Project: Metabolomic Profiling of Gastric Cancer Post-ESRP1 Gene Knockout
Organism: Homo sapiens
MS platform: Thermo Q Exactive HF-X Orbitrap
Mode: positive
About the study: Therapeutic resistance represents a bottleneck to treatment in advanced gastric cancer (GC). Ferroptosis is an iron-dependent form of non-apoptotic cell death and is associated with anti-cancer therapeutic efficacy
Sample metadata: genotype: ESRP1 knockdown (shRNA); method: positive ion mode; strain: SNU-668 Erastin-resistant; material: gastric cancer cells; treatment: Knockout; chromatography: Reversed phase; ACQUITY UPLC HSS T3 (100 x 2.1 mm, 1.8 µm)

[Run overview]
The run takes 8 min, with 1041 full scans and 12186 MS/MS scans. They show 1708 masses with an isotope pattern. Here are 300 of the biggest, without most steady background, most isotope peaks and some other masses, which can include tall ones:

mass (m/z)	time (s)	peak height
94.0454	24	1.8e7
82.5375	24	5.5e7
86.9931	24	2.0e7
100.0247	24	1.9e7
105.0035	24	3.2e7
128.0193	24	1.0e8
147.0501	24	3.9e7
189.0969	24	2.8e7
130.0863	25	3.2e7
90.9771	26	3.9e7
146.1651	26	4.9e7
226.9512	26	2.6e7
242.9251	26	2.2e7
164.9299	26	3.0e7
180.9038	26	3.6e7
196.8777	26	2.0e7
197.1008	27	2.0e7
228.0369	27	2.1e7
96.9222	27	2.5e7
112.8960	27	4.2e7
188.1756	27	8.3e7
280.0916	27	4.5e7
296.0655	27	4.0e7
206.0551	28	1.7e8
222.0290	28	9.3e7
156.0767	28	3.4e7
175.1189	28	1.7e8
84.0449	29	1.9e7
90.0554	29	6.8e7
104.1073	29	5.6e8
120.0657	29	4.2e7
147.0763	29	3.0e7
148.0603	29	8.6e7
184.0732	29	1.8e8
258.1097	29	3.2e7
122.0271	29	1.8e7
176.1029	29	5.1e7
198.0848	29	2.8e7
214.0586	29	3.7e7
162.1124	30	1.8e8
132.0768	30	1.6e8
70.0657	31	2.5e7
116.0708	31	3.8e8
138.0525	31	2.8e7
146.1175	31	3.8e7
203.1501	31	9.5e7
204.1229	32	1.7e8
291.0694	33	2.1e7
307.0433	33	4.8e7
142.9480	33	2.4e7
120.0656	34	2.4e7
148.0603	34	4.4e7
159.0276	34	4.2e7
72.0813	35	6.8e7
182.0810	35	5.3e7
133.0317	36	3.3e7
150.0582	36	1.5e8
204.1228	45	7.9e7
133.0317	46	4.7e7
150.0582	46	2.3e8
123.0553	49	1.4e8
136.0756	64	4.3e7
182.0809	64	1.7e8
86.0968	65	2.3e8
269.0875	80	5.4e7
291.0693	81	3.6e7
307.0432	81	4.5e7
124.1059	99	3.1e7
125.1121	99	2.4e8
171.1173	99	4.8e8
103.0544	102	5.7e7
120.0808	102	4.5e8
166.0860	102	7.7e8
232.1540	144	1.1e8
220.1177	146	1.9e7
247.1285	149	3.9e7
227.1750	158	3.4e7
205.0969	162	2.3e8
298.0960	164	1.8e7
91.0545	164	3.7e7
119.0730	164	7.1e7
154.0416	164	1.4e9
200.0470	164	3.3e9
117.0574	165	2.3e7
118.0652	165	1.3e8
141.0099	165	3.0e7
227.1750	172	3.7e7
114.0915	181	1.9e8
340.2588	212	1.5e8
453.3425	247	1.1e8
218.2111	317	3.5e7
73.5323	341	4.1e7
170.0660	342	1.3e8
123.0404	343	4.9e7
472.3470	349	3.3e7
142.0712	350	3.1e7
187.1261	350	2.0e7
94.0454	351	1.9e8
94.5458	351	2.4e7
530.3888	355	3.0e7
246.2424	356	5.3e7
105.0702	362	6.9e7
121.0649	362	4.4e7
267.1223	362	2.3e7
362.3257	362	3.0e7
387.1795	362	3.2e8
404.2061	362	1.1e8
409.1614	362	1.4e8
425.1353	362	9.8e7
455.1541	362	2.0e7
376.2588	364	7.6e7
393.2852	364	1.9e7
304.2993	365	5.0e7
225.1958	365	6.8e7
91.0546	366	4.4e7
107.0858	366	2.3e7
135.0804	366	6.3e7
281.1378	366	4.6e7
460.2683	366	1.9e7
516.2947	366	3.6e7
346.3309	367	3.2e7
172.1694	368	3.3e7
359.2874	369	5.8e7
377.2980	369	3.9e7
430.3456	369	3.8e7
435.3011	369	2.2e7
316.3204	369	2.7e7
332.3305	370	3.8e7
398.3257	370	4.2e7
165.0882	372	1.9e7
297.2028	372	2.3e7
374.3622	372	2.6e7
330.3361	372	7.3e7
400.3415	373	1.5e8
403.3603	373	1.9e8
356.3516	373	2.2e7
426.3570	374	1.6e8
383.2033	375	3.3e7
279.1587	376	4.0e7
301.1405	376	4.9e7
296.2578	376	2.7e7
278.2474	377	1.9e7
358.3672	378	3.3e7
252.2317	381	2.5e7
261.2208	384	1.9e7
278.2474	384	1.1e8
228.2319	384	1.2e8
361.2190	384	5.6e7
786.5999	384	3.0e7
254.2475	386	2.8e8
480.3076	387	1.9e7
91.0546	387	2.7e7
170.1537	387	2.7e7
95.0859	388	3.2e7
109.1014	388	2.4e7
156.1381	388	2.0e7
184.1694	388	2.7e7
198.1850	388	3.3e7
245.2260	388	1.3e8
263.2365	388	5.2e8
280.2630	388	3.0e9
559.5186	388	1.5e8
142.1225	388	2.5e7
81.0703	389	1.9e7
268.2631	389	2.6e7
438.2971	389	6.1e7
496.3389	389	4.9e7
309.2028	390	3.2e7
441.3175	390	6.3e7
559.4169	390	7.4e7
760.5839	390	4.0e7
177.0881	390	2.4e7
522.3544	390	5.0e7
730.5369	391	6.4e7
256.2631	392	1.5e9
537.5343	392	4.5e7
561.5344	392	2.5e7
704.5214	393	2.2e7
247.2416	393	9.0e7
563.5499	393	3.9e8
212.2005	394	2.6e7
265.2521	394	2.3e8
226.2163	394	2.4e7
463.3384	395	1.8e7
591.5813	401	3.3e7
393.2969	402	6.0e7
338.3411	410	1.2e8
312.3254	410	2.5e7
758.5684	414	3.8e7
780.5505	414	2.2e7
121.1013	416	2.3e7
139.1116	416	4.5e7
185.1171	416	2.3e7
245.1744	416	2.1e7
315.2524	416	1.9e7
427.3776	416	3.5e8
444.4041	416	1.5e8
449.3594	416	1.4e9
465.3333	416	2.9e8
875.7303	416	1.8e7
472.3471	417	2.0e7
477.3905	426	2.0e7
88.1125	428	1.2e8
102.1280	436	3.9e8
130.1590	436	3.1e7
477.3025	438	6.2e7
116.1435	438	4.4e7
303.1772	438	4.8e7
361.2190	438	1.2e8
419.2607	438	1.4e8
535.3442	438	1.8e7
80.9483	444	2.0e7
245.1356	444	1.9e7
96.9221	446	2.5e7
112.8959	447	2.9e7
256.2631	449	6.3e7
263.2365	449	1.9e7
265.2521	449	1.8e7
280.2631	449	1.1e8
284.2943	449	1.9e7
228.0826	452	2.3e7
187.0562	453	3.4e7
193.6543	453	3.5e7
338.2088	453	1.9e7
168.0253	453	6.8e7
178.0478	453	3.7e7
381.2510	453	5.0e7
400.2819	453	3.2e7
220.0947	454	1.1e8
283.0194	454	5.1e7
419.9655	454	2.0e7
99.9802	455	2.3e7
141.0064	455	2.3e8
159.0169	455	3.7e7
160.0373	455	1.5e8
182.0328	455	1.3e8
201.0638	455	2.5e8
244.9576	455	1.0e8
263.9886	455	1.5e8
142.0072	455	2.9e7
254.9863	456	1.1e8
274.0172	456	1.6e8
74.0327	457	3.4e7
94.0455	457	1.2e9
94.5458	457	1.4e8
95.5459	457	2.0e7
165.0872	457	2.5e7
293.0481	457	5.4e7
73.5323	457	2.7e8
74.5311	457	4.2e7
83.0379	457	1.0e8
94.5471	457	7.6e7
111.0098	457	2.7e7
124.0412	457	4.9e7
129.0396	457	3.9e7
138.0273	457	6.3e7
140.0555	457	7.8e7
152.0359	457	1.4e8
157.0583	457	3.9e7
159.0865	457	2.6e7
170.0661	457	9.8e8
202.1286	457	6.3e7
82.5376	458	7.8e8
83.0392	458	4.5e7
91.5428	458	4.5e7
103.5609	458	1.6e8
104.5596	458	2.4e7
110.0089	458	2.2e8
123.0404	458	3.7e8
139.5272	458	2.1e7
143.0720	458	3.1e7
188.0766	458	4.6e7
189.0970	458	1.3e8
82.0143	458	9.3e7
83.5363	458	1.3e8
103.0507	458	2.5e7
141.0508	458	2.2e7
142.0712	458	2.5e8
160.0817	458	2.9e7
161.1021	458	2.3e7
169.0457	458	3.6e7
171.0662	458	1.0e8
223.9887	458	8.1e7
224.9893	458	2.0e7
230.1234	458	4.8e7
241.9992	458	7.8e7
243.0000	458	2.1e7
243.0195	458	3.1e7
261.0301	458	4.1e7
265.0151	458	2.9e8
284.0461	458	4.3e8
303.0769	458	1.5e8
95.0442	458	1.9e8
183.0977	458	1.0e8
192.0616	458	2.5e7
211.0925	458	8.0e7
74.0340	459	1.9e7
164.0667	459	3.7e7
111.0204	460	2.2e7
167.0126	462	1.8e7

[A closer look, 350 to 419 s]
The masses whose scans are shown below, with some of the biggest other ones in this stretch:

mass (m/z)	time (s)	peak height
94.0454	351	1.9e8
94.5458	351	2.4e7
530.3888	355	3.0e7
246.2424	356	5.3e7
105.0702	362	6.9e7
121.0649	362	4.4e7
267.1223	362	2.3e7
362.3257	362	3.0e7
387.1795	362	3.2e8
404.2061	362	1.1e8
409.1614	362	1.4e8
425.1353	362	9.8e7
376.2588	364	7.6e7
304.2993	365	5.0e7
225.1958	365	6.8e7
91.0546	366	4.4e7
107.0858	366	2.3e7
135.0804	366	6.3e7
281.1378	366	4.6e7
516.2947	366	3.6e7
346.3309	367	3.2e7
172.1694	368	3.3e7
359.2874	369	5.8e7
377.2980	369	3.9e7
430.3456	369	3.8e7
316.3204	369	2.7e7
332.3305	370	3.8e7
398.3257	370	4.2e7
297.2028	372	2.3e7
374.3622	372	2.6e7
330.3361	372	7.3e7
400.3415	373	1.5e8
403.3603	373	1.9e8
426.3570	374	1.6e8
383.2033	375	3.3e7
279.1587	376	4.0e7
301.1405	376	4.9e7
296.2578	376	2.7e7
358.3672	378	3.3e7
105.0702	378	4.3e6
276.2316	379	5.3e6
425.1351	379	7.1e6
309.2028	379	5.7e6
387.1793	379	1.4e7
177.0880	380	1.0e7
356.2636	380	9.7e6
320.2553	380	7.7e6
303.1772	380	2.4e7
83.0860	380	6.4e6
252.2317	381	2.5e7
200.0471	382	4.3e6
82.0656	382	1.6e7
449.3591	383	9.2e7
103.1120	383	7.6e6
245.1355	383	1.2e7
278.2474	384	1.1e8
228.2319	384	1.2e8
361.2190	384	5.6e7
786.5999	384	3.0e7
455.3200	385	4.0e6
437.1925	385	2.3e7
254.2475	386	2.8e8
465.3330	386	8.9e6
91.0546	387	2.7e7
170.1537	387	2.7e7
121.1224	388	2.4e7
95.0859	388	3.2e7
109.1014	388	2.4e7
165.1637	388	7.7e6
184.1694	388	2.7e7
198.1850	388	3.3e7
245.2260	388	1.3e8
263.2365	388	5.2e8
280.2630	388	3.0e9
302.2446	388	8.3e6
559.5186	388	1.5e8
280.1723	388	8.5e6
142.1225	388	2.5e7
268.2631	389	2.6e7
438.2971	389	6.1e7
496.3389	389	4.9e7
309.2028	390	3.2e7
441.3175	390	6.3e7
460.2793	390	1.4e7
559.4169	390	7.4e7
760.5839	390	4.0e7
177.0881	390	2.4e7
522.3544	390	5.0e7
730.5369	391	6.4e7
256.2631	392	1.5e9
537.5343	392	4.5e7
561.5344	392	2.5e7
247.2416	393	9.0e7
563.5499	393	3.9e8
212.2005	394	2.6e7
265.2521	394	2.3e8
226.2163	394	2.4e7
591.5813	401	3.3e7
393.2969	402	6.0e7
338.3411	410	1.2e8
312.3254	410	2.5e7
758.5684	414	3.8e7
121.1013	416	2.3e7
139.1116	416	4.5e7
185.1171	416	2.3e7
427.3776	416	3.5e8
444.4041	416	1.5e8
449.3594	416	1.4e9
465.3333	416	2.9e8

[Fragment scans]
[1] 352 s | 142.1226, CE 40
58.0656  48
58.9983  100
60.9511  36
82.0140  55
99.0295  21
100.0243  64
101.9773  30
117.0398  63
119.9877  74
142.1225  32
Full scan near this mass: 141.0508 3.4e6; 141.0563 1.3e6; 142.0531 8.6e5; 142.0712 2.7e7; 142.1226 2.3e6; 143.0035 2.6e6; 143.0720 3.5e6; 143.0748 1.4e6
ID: Ion formula probably C8H16NO+. This spectrum alone may not be enough to confirm it. Much of the strong signal is not assigned to this ion. The spectrum may be mixed.

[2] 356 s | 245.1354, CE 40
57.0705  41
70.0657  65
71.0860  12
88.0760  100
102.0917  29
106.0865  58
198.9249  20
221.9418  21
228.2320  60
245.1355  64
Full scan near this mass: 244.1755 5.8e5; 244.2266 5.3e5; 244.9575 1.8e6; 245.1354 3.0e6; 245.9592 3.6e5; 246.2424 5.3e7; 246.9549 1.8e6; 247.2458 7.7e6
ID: Fragments with one fitting formula: 106.0865 C4H12NO2+, 71.0860 C5H11+, 57.0705 C4H9+.

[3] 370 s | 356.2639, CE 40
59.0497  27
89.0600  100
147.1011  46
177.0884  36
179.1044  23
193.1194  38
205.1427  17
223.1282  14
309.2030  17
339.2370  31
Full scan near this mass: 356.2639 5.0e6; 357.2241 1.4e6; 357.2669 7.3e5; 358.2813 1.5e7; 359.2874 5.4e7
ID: Ion C16H38NO7+, likely [M+NH4]+ of C16H34O7; structure open. (p = 0.96). Class: Organooxygen compounds.
Ranked candidates for C16H34O7 [M+NH4]+: 27% CC(O)COC(C)COC(C)COC(C)COCCOCCO; 6% CC(CO)OCC(C)OCC(C)OCC(C)OCCOCCO (in silico); 5% OCCCOCCCOCCCOCCCOCCOCCO (in silico); 62% something else
Assigned peaks: 339.2370 C16H35O7+ (NH3 lost); 147.1011 C7H15O3+; 89.0600 C4H9O2+; 59.0497 C3H7O+

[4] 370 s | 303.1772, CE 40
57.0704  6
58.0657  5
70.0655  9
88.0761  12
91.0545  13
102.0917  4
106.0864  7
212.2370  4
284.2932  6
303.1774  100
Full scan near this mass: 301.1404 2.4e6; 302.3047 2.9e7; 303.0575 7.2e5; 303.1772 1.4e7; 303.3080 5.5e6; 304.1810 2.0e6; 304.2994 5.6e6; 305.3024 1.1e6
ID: Precursor ion composition C11H23N6O4+; no structure assigned.
Assigned peaks: 303.1774 C11H23N6O4+ precursor; 106.0864 C4H12NO2+; 102.0917 C5H12NO+; 91.0545 C7H7+; 88.0761 C4H10NO+; 70.0655 C4H8N+; 58.0657 C3H8N+; 57.0704 C4H9+

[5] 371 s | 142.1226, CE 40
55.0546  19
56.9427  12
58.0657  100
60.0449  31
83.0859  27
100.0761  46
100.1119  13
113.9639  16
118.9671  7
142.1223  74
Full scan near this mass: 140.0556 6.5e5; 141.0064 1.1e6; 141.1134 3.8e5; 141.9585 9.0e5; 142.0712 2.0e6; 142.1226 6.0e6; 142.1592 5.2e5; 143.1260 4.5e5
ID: Ion formula C8H16NO+; adduct and structure open. (p = 0.99).
Ranked candidates for C8H15NO [M+H]+: 16% 4,4,6-trimethyl-2-methylidene-1,3-oxazinane, C=C1NC(C)(C)CC(C)O1; 5% N-hex-5-en-3-ylacetamide, C=CCC(CC)NC(C)=O; 3% N-(2-methylpent-4-en-2-yl)acetamide, C=CCC(C)(C)NC(C)=O; 76% something else
Assigned peaks: 142.1223 C8H16NO+ precursor; 100.1119 C6H14N+ (C2H2O lost); 100.0761 C5H10NO+ (C3H6 lost); 83.0859 C6H11+ (C2H5NO lost); 60.0449 C2H6NO+ (C6H10 lost); 58.0657 C3H8N+ (C5H8O lost); 55.0546 C4H7+ (C4H9NO lost)

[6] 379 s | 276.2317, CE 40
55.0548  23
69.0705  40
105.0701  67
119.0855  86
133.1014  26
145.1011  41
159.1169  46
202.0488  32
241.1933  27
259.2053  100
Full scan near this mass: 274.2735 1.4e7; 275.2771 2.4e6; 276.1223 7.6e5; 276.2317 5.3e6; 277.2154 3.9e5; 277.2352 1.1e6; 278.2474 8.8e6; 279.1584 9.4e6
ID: Ion formula probably C18H30NO+. (p = 0.78).
Assigned peaks: 259.2053 C18H27O+ (NH3 lost); 159.1169 C12H15+; 145.1011 C11H13+; 133.1014 C10H13+; 119.0855 C9H11+; 105.0701 C8H9+; 69.0705 C5H9+; 55.0548 C4H7+

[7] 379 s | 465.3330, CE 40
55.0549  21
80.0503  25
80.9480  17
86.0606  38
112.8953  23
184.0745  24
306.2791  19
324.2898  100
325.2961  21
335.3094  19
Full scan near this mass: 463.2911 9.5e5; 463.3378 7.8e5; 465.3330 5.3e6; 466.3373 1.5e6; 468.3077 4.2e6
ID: Ion formula C26H50KO4+; adduct and structure open. This ion alone may not settle the call. Much of the strong signal is not assigned to this ion.

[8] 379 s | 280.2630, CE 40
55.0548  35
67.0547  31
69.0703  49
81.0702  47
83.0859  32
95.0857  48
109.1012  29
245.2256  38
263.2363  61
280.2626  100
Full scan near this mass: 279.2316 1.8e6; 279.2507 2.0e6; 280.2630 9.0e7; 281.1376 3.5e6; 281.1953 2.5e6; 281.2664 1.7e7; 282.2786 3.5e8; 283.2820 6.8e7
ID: Tentatively the lipid FA 18:2 amide (C18H33NO, [M+H]+). (p = 0.66).
Assigned peaks: 280.2626 C18H34NO+ precursor; 263.2363 C18H31O+ (NH3 lost); 109.1012 C8H13+; 95.0857 C7H11+; 83.0859 C6H11+; 81.0702 C6H9+; 69.0703 C5H9+; 67.0547 C5H7+; 55.0548 C4H7+

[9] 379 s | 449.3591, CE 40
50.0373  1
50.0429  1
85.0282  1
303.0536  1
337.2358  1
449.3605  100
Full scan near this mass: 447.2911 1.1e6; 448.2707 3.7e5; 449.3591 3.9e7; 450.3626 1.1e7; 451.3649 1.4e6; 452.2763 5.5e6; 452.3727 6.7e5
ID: Ion C26H50NaO4+, likely [M+Na]+ of C26H50O4; structure open. (p = 0.72). Class: Fatty Acyls. This scan alone may not settle the call.
Ranked candidates for C26H50O4 [M+Na]+: 12% bis (2ethylhexyl) sebacate, CCCCC(CC)COC(=O)CCCCCCCCC(=O)OCC(CC)CCCC; 8% Dioctyl sebacate, CCCCCCCCOC(=O)CCCCCCCCC(=O)OCCCCCCCC; 5% bis(6-methylheptyl) decanedioate, CC(C)CCCCCOC(=O)CCCCCCCCC(=O)OCCCCCC(C)C; 75% something else
Assigned peaks: 449.3605 C26H50NaO4+ precursor; 337.2358 C18H34NaO4+; 85.0282 C4H5O2+

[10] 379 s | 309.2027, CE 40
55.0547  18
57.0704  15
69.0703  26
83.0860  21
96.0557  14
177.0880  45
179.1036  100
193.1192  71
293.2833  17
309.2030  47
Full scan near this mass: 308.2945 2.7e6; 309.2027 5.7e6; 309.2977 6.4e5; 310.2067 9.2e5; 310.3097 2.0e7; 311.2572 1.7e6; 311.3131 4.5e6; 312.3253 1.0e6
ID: Ion formula probably C16H30NaO4+. This spectrum alone may not be enough to confirm it. (p = 0.69).
Assigned peaks: 309.2030 C16H30NaO4+ precursor; 193.1192 C10H18NaO2+; 179.1036 C9H16NaO2+; 177.0880 C9H14NaO2+; 83.0860 C6H11+; 69.0703 C5H9+; 57.0704 C4H9+; 55.0547 C4H7+

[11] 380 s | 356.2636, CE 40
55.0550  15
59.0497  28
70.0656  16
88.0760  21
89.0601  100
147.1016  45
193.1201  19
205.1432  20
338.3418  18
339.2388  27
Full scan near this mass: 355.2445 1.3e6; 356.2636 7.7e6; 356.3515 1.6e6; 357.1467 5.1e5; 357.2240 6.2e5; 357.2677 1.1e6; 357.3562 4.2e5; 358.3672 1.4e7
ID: Ion formula probably C16H38NO7+. (p = 0.87). Class: Organooxygen compounds.
Assigned peaks: 339.2388 C16H35O7+ (NH3 lost); 147.1016 C7H15O3+; 89.0601 C4H9O2+; 59.0497 C3H7O+; 55.0550 C4H7+

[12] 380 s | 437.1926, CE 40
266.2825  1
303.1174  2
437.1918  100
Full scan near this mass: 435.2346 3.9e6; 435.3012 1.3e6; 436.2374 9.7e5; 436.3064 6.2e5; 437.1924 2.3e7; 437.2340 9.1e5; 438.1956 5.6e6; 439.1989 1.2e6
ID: Ion formula probably C24H30NaO6+. This scan alone may not settle the call.

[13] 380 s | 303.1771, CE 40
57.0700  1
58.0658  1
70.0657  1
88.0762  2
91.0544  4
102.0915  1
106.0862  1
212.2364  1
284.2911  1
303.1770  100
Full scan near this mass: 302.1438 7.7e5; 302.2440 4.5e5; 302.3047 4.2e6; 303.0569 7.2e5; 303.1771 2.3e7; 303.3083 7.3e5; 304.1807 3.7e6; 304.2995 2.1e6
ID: Fragments with one fitting formula: 106.0862 C4H12NO2+, 102.0915 C5H12NO+, 91.0544 C7H7+, 88.0762 C4H10NO+, 70.0657 C4H8N+, 57.0700 C4H9+.

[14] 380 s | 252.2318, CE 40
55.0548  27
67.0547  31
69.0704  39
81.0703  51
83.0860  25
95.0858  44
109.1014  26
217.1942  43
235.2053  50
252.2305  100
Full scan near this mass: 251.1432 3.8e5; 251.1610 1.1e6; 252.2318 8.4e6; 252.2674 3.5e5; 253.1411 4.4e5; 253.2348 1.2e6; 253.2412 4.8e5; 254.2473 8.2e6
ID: Mass differences fit NH3 to 235.2053, H2O + NH3 to 217.1942. Formula candidates: C16H30NO+, score 0.91. Top candidate: [M+H]+ of C16H29NO. Assuming C16H30NO+: fragment formulas: 235.2053 C16H27O+, 109.1014 C8H13+, 95.0858 C7H11+, 83.0860 C6H11+, 81.0703 C6H9+, 69.0704 C5H9+, 67.0547 C5H7+, 55.0548 C4H7+.

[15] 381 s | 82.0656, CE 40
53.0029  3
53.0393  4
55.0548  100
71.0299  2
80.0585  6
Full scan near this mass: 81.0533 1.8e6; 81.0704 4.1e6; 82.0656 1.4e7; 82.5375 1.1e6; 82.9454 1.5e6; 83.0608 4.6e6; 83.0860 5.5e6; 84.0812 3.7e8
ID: Ion formula probably C5H8N+. (p = 0.64).
Assigned peaks: 55.0548 C4H7+ (HCN lost)

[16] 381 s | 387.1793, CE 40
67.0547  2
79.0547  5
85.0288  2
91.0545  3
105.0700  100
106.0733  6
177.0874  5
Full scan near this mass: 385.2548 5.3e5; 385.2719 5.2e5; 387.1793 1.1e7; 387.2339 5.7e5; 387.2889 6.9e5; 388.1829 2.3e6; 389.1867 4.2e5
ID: Tentatively Cc1ccc(C2OC3COC(c4ccc(C)cc4)OC3C(C(O)CO)O2)cc1 (C22H26O6, [M+H]+). (p = 0.59).
Ranked candidates for C22H26O6 [M+H]+: 59% Cc1ccc(C2OC3COC(c4ccc(C)cc4)OC3C(C(O)CO)O2)cc1; 41% something else
Assigned peaks: 105.0700 C8H9+; 79.0547 C6H7+

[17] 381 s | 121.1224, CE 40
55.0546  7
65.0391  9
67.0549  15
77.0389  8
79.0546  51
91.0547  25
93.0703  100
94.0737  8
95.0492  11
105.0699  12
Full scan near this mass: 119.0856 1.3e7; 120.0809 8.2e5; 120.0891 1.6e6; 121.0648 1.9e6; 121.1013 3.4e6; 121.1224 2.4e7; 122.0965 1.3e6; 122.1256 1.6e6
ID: Not annotated.

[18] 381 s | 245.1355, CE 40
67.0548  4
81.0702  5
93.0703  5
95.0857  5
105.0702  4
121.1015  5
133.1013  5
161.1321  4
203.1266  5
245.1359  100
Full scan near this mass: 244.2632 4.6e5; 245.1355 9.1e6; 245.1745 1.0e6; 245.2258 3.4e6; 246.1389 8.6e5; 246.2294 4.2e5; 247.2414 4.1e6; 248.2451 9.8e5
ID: Mass differences fit C2H2O to 203.1266. Fragments with one fitting formula: 161.1321 C12H17+, 133.1013 C10H13+, 121.1015 C9H13+, 105.0702 C8H9+, 95.0857 C7H11+, 93.0703 C7H9+, 81.0702 C6H9+, 67.0548 C5H7+.

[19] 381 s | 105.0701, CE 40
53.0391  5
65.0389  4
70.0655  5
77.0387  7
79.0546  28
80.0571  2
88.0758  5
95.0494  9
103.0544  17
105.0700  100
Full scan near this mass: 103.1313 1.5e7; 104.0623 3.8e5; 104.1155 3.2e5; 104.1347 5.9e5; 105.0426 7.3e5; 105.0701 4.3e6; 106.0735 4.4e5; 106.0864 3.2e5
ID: Mass differences fit C2H4 to 77.0387. Fragments with one fitting formula: 103.0544 C8H7+, 79.0546 C6H7+, 77.0387 C6H5+, 65.0389 C5H5+, 53.0391 C4H5+.

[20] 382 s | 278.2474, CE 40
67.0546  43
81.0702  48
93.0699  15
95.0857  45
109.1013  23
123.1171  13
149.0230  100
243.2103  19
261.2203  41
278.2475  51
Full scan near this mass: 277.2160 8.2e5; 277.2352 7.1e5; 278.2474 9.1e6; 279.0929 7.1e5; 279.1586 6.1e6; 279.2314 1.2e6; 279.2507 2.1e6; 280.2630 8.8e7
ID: Ion formula probably C18H32NO+. Possibly formed in the source. (p = 0.88).
Assigned peaks: 278.2475 C18H32NO+ precursor; 243.2103 C18H27+ (H2O + NH3 lost); 123.1171 C9H15+; 109.1013 C8H13+; 95.0857 C7H11+; 93.0699 C7H9+; 81.0702 C6H9+; 67.0546 C5H7+

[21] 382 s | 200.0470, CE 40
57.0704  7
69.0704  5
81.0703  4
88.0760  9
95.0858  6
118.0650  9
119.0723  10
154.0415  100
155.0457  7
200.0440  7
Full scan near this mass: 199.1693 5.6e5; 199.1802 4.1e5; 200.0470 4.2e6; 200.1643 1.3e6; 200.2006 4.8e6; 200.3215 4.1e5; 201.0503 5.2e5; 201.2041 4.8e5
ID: [M+H]+ of C9H10ClNO2; probably Fenclonine, NC(Cc1ccc(Cl)cc1)C(=O)O or a near isomer. (p = 0.74) Class: Carboxylic acids and derivatives. The spectrum may be mixed.
Ranked candidates for C9H10ClNO2 [M+H]+: 44% Fenclonine, NC(Cc1ccc(Cl)cc1)C(=O)O; 56% something else
Assigned peaks: 154.0415 C8H9ClN+ (CH2O2 lost); 119.0723 C8H9N+•; 118.0650 C8H8N+ (CH3ClO2 lost); 95.0858 C7H11+; 81.0703 C6H9+; 69.0704 C5H9+; 57.0704 C4H9+

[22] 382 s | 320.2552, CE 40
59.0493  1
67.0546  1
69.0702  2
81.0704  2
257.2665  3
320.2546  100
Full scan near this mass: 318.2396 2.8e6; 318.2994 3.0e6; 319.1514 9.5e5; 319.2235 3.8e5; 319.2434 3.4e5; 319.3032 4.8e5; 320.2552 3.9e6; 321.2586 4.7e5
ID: Ion formula C18H35NNaO2+; adduct and structure open. This ion alone may not settle the call. (p = 0.97).
Assigned peaks: 320.2546 C18H35NNaO2+ precursor; 81.0704 C6H9+; 69.0702 C5H9+; 67.0546 C5H7+; 59.0493 C3H7O+

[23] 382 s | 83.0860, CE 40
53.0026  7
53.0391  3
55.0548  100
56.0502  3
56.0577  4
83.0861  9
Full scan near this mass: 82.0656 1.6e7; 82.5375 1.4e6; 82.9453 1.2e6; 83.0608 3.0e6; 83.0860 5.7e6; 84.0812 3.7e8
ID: Mass differences fit C2H4 to 55.0548. Fragments with one fitting formula: 55.0548 C4H7+. The spectrum may be mixed.

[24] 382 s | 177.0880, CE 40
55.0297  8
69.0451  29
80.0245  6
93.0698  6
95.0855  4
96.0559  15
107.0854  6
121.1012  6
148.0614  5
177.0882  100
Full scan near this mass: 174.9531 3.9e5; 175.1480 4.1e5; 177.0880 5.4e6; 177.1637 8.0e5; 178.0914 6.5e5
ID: Appears at about the same time as scan 10, which has this ion among its fragments, so it may be a piece broken off in the ion source. Without that clue: Ion formula C9H14NaO2+; adduct and structure open. This ion alone may not settle the call.

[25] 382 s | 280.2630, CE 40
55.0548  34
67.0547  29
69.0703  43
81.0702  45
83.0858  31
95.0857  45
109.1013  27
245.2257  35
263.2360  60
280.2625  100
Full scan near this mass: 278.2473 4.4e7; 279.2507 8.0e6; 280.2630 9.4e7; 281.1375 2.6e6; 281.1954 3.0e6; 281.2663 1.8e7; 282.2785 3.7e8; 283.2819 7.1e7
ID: Ion formula C18H34NO+; adduct and structure open. (p = 1.00). Class: Fatty Acyls.
Assigned peaks: 280.2625 C18H34NO+ precursor; 245.2257 C18H29+ (H2O + NH3 lost); 109.1013 C8H13+; 95.0857 C7H11+; 83.0858 C6H11+; 81.0702 C6H9+; 69.0703 C5H9+; 67.0547 C5H7+; 55.0548 C4H7+

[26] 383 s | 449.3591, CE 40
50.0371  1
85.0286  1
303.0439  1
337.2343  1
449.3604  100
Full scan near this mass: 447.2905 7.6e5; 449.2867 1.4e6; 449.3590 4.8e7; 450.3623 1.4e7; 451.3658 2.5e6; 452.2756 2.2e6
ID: Ion C26H50NaO4+, likely [M+Na]+ of C26H50O4; structure open. This scan alone may not settle the call. (p = 0.75).
Ranked candidates for C26H50O4 [M+Na]+: 18% Dioctyl sebacate, CCCCCCCCOC(=O)CCCCCCCCC(=O)OCCCCCCCC; 7% bis (2ethylhexyl) sebacate, CCCCC(CC)COC(=O)CCCCCCCCC(=O)OCC(CC)CCCC; 4% bis(6-methylheptyl) decanedioate, CC(C)CCCCCOC(=O)CCCCCCCCC(=O)OCCCCCC(C)C; 3% 10-O-(2-ethylhexyl) 1-O-octyl decanedioate, CCCCCCCCOC(=O)CCCCCCCCC(=O)OCC(CC)CCCC; 68% something else
Assigned peaks: 449.3604 C26H50NaO4+ precursor; 337.2343 C18H34NaO4+; 85.0286 C4H5O2+

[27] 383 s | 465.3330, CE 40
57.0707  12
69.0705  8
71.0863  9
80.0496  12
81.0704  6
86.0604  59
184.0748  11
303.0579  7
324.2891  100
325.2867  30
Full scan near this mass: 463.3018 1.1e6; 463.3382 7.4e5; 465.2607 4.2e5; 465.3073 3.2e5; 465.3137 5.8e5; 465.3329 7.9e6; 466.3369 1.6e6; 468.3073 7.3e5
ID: Ion formula C26H50KO4+; adduct and structure open. This ion alone may not settle the call. Much of the strong signal is not assigned to this ion.

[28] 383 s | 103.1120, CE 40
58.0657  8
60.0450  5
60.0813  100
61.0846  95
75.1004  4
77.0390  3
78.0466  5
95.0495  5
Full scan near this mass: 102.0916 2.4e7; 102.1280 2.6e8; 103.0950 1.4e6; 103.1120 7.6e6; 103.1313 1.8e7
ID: Ion formula probably C6H15O+. This ion alone may not settle the call. The spectrum may be mixed.

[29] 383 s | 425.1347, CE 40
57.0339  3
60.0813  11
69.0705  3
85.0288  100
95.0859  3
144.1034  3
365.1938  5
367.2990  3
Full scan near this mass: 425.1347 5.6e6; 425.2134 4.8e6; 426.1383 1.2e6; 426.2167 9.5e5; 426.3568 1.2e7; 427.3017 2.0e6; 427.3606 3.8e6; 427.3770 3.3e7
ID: Ion formula probably C22H26KO6+. This ion alone may not settle the call. (p = 0.63).
Assigned peaks: 85.0288 C4H5O2+

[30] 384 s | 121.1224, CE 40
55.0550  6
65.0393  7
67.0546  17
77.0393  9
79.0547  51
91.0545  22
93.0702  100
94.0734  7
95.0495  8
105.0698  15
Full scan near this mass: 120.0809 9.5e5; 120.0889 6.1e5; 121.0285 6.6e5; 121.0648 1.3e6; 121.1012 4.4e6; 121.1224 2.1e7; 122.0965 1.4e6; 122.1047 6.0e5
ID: Not annotated.

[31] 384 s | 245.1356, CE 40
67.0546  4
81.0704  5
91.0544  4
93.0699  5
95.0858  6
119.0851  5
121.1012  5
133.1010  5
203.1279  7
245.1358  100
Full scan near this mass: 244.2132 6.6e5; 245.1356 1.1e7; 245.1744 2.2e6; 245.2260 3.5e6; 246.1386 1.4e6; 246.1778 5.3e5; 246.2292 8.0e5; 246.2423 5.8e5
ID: Fragments with one fitting formula: 133.1010 C10H13+, 121.1012 C9H13+, 95.0858 C7H11+, 93.0699 C7H9+, 91.0544 C7H7+, 81.0704 C6H9+, 67.0546 C5H7+.

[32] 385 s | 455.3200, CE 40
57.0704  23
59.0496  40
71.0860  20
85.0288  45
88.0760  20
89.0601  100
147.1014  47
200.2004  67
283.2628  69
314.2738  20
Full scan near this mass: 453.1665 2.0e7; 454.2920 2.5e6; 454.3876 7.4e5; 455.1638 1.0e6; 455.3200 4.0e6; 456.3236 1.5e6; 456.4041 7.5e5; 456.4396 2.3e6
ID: Fragments with one fitting formula: 147.1014 C7H15O3+, 89.0601 C4H9O2+, 88.0760 C4H10NO+, 85.0288 C4H5O2+, 71.0860 C5H11+, 59.0496 C3H7O+, 57.0704 C4H9+.

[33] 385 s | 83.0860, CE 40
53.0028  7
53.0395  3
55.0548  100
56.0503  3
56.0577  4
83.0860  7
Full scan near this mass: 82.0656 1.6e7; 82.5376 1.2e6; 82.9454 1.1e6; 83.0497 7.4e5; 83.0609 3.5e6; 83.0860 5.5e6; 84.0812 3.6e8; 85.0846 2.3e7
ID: Mass differences fit C2H4 to 55.0548. Fragments with one fitting formula: 55.0548 C4H7+. The spectrum may be mixed.

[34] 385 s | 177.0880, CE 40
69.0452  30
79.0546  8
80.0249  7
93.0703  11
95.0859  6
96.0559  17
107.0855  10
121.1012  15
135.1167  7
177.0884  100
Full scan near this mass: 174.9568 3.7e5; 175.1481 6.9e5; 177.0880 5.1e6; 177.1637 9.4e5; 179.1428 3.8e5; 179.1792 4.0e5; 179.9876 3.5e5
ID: Elutes with scan 10, whose fragments include this mass, so it may be a piece broken off in the ion source. From this scan alone: Ion C7H9N6+, likely [M+H]+ of C7H8N6; structure open. (p = 0.79).
Assigned peaks: 177.0884 C7H9N6+ precursor; 96.0559 C4H6N3+ (C3H3N3 lost); 80.0249 C3H2N3+ (C4H7N3 lost); 69.0452 C3H5N2+

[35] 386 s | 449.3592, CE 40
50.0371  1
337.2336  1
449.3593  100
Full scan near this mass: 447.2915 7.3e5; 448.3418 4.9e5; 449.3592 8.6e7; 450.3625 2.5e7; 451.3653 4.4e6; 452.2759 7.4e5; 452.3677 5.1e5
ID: Ion formula probably C26H50NaO4+. This scan alone may not settle the call.

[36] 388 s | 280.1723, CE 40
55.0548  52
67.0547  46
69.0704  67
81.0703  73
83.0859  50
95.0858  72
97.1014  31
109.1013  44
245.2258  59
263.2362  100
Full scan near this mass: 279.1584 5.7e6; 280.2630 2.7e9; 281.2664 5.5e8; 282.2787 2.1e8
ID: Fragments with one fitting formula: 109.1013 C8H13+, 97.1014 C7H13+, 95.0858 C7H11+, 83.0859 C6H11+, 81.0703 C6H9+, 69.0704 C5H9+, 67.0547 C5H7+, 55.0548 C4H7+. The spectrum may be mixed.

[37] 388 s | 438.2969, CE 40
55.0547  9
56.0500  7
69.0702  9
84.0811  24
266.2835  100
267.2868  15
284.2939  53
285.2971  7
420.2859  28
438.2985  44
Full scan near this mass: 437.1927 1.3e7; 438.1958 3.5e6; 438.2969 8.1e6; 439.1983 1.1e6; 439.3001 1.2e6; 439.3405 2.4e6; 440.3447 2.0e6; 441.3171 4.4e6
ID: Ion formula C21H45NO6P+; adduct and structure open.

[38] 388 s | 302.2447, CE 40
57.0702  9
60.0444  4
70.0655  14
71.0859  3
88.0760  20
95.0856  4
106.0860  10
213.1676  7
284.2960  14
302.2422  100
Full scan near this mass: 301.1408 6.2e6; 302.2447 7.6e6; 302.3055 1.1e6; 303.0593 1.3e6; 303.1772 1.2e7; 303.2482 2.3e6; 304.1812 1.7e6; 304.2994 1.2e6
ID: Elutes with scan 8, and together they fit one molecule, C18H33NO, as [M+H]+ there and [M+Na]+ here. Going by this scan only: Fragments with one fitting formula: 106.0860 C4H12NO2+, 95.0856 C7H11+, 88.0760 C4H10NO+, 71.0859 C5H11+, 70.0655 C4H8N+, 60.0444 C2H6NO+, 57.0702 C4H9+.

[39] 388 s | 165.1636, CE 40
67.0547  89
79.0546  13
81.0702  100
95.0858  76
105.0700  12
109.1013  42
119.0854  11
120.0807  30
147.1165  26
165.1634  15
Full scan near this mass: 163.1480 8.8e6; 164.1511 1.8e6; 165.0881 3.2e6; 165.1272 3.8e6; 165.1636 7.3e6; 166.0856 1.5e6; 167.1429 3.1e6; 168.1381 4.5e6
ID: Mass differences fit C4H8 to 109.1013. Formula candidates: C12H21+, score 0.83. Assuming C12H21+: fragment formulas: 109.1013 C8H13+, 95.0858 C7H11+, 81.0702 C6H9+, 79.0546 C6H7+, 67.0547 C5H7+.

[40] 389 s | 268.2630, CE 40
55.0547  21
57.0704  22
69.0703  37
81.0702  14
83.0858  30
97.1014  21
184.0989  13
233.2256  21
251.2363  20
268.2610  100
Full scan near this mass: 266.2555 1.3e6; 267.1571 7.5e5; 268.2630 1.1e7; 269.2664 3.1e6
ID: Mass differences fit NH3 to 251.2363, H2O + NH3 to 233.2256. Formula candidates: C17H34NO+, score 0.86. Assuming C17H34NO+: assigned product ions: 251.2363 C17H31O+, 97.1014 C7H13+, 83.0858 C6H11+, 81.0702 C6H9+, 69.0703 C5H9+, 57.0704 C4H9+, 55.0547 C4H7+.

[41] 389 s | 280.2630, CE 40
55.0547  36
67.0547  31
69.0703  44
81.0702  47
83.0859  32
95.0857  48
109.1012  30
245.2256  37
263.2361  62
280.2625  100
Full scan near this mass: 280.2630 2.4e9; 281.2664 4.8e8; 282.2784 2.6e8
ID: Ion formula C18H34NO+; adduct and structure open. (p = 1.00). Class: Fatty Acyls. Possibly formed in the source.
Assigned peaks: 280.2625 C18H34NO+ precursor; 109.1012 C8H13+; 95.0857 C7H11+; 83.0859 C6H11+; 81.0702 C6H9+; 69.0703 C5H9+; 67.0547 C5H7+; 55.0547 C4H7+

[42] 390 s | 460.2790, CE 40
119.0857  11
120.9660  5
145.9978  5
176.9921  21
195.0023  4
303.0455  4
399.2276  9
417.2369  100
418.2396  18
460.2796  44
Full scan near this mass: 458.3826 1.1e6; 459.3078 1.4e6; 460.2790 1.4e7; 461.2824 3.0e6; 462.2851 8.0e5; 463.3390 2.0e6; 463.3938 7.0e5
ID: Tentatively the lipid LPE O-16:1 (C21H44NO6P, [M+Na]+). (p = 0.53).
Assigned peaks: 460.2796 C21H44NNaO6P+ precursor; 417.2369 C19H39NaO6P+ (C2H5N lost); 399.2276 C19H37NaO5P+ (C2H7NO lost); 176.9921 C3H7NaO5P+; 145.9978 C2H6NNaO3P+; 119.0857 C9H11+

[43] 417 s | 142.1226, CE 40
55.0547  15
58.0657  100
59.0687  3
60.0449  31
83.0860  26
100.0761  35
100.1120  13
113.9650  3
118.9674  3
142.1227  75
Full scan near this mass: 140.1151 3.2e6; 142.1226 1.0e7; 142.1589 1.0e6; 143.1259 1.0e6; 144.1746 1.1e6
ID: Ion formula C8H16NO+; adduct and structure open. (p = 0.99).
Assigned peaks: 142.1227 C8H16NO+ precursor; 100.1120 C6H14N+ (C2H2O lost); 100.0761 C5H10NO+ (C3H6 lost); 83.0860 C6H11+ (C2H5NO lost); 60.0449 C2H6NO+ (C6H10 lost); 58.0657 C3H8N+ (C5H8O lost); 55.0547 C4H7+ (C4H9NO lost)

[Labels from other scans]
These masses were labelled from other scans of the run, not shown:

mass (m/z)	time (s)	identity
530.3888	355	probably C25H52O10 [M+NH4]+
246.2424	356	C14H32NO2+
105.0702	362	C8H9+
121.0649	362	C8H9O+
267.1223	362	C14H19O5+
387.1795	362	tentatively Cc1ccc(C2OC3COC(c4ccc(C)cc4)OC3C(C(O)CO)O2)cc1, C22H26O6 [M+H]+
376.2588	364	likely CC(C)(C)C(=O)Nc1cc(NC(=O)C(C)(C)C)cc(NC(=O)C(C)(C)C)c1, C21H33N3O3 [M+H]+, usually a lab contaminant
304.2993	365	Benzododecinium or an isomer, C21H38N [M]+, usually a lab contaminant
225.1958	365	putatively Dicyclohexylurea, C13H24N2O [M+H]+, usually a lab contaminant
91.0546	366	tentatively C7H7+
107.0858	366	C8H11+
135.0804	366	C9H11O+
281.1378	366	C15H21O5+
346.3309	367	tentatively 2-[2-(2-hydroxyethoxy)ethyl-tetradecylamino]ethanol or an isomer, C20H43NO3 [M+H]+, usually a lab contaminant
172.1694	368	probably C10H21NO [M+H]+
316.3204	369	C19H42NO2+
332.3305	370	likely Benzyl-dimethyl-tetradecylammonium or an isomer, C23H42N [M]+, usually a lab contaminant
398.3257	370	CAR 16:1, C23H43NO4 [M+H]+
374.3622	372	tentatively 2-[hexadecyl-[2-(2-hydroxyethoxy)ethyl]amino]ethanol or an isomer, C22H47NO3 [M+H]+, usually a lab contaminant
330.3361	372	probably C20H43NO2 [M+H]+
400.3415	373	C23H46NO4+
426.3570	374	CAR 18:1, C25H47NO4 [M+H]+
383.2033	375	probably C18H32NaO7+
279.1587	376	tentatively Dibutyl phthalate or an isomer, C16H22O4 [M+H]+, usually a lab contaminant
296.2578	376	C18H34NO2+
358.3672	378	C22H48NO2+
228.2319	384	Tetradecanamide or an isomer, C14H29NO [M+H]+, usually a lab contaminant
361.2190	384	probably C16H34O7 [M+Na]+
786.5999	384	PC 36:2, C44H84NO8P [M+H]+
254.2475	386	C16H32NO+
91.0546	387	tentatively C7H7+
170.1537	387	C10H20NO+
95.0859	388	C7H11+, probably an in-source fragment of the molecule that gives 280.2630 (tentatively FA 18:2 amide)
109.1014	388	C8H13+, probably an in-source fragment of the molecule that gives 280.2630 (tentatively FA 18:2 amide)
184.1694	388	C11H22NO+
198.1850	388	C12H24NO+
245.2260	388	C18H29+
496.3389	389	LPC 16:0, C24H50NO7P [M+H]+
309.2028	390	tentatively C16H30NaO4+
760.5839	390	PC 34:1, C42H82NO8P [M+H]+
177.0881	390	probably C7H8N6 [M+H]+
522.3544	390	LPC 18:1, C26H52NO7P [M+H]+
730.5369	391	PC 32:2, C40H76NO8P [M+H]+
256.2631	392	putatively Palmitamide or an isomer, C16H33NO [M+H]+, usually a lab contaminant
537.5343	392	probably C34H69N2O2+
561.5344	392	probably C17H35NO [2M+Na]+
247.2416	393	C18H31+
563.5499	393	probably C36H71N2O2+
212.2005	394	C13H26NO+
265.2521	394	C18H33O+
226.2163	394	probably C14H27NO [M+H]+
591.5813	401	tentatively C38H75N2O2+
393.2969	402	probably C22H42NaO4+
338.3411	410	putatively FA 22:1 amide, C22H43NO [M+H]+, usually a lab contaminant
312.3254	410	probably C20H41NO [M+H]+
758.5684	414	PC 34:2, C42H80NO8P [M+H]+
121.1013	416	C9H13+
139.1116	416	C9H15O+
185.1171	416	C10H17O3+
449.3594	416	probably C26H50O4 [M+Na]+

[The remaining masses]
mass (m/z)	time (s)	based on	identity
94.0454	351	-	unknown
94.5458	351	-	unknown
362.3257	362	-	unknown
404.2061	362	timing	probably [M+NH4]+ of the molecule that gives 387.1795 (C22H26O6)
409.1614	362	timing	probably [M+Na]+ of the molecule that gives 387.1795 (C22H26O6)
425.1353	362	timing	probably [M+K]+ of the molecule that gives 387.1795 (C22H26O6)
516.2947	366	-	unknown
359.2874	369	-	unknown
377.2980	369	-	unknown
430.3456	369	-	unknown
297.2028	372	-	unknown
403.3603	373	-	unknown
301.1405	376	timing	probably [M+Na]+ of the molecule that gives 279.1587 (tentatively Dibutyl phthalate or an isomer), usually a lab contaminant
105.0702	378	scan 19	unknown
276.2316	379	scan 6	tentatively C18H30NO+
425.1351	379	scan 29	tentatively C22H26KO6+
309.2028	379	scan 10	tentatively C16H30NaO4+
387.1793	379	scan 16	tentatively Cc1ccc(C2OC3COC(c4ccc(C)cc4)OC3C(C(O)CO)O2)cc1, C22H26O6 [M+H]+
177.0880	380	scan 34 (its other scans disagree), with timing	C7H9N6+, probably an in-source fragment of the molecule that gives 309.2028 (tentatively C16H30NaO4+)
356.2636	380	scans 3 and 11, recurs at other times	probably C16H34O7 [M+NH4]+ (perhaps background, or a peak's tail)
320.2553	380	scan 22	probably C18H35NNaO2+
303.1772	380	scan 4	C11H23N6O4+
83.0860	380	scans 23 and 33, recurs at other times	unknown (perhaps background, or a peak's tail)
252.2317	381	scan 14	unknown
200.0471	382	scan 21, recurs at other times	likely Fenclonine or an isomer, C9H10ClNO2 [M+H]+ (the spectrum may be mixed), often an added standard (perhaps background, or a peak's tail)
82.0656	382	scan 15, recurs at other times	tentatively C5H8N+ (perhaps background, or a peak's tail)
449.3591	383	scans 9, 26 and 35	probably C26H50O4 [M+Na]+
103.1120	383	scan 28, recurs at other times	tentatively C6H15O+ (the spectrum may be mixed) (perhaps background, or a peak's tail)
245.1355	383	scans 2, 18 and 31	unknown
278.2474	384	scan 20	tentatively C18H32NO+
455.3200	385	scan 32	unknown
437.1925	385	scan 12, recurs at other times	tentatively C24H30NaO6+ (perhaps background, or a peak's tail)
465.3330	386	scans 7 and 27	probably C26H50KO4+ (the spectrum may be mixed)
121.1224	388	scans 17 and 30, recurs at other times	unknown (perhaps background, or a peak's tail)
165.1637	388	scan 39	unknown
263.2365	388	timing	probably [M+H-NH3]+ of the molecule that gives 280.2630 (tentatively FA 18:2 amide)
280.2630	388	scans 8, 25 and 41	tentatively FA 18:2 amide, C18H33NO [M+H]+
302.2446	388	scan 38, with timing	probably [M+Na]+ of the molecule that gives 280.2630 (tentatively FA 18:2 amide)
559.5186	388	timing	probably [2M+H]+ of the molecule that gives 280.2630 (tentatively FA 18:2 amide)
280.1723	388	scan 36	unknown
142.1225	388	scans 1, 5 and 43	tentatively C8H16NO+ (the spectrum may be mixed)
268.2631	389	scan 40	unknown
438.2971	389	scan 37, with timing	probably [M+H]+ of the molecule that gives 460.2793 (tentatively LPE O-16:1)
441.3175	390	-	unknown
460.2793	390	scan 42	tentatively LPE O-16:1, C21H44NO6P [M+Na]+
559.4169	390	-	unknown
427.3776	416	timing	probably [M+H]+ of the molecule that gives 449.3594 (C26H50O4)
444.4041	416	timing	probably [M+NH4]+ of the molecule that gives 449.3594 (C26H50O4)
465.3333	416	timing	probably [M+K]+ of the molecule that gives 449.3594 (C26H50O4)

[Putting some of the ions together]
- At 362 s, 4 masses probably come from one molecule, tentatively Cc1ccc(C2OC3COC(c4ccc(C)cc4)OC3C(C(O)CO)O2)cc1 (C22H26O6): 387.1795 [M+H]+, 409.1614 [M+Na]+, 404.2061 [M+NH4]+ and 425.1353 [M+K]+.
- At 376 s, 2 masses probably come from one molecule, tentatively Dibutyl phthalate or an isomer (C16H22O4), usually a lab contaminant: 279.1587 [M+H]+ and 301.1405 [M+Na]+.
- At 388 s, 6 masses probably come from one molecule, tentatively FA 18:2 amide (C18H33NO): 280.2630 [M+H]+, 302.2446 [M+Na]+, 559.5186 [2M+H]+, 263.2365 [M+H-NH3]+, 95.0859 fragment and 109.1014 fragment.
- At 390 s, 2 masses probably come from one molecule, tentatively LPE O-16:1 (C21H44NO6P): 460.2793 [M+Na]+ and 438.2971 [M+H]+.
- At 416 s, 4 masses probably come from one molecule, C26H50O4: 449.3594 [M+Na]+, 427.3776 [M+H]+, 444.4041 [M+NH4]+ and 465.3333 [M+K]+.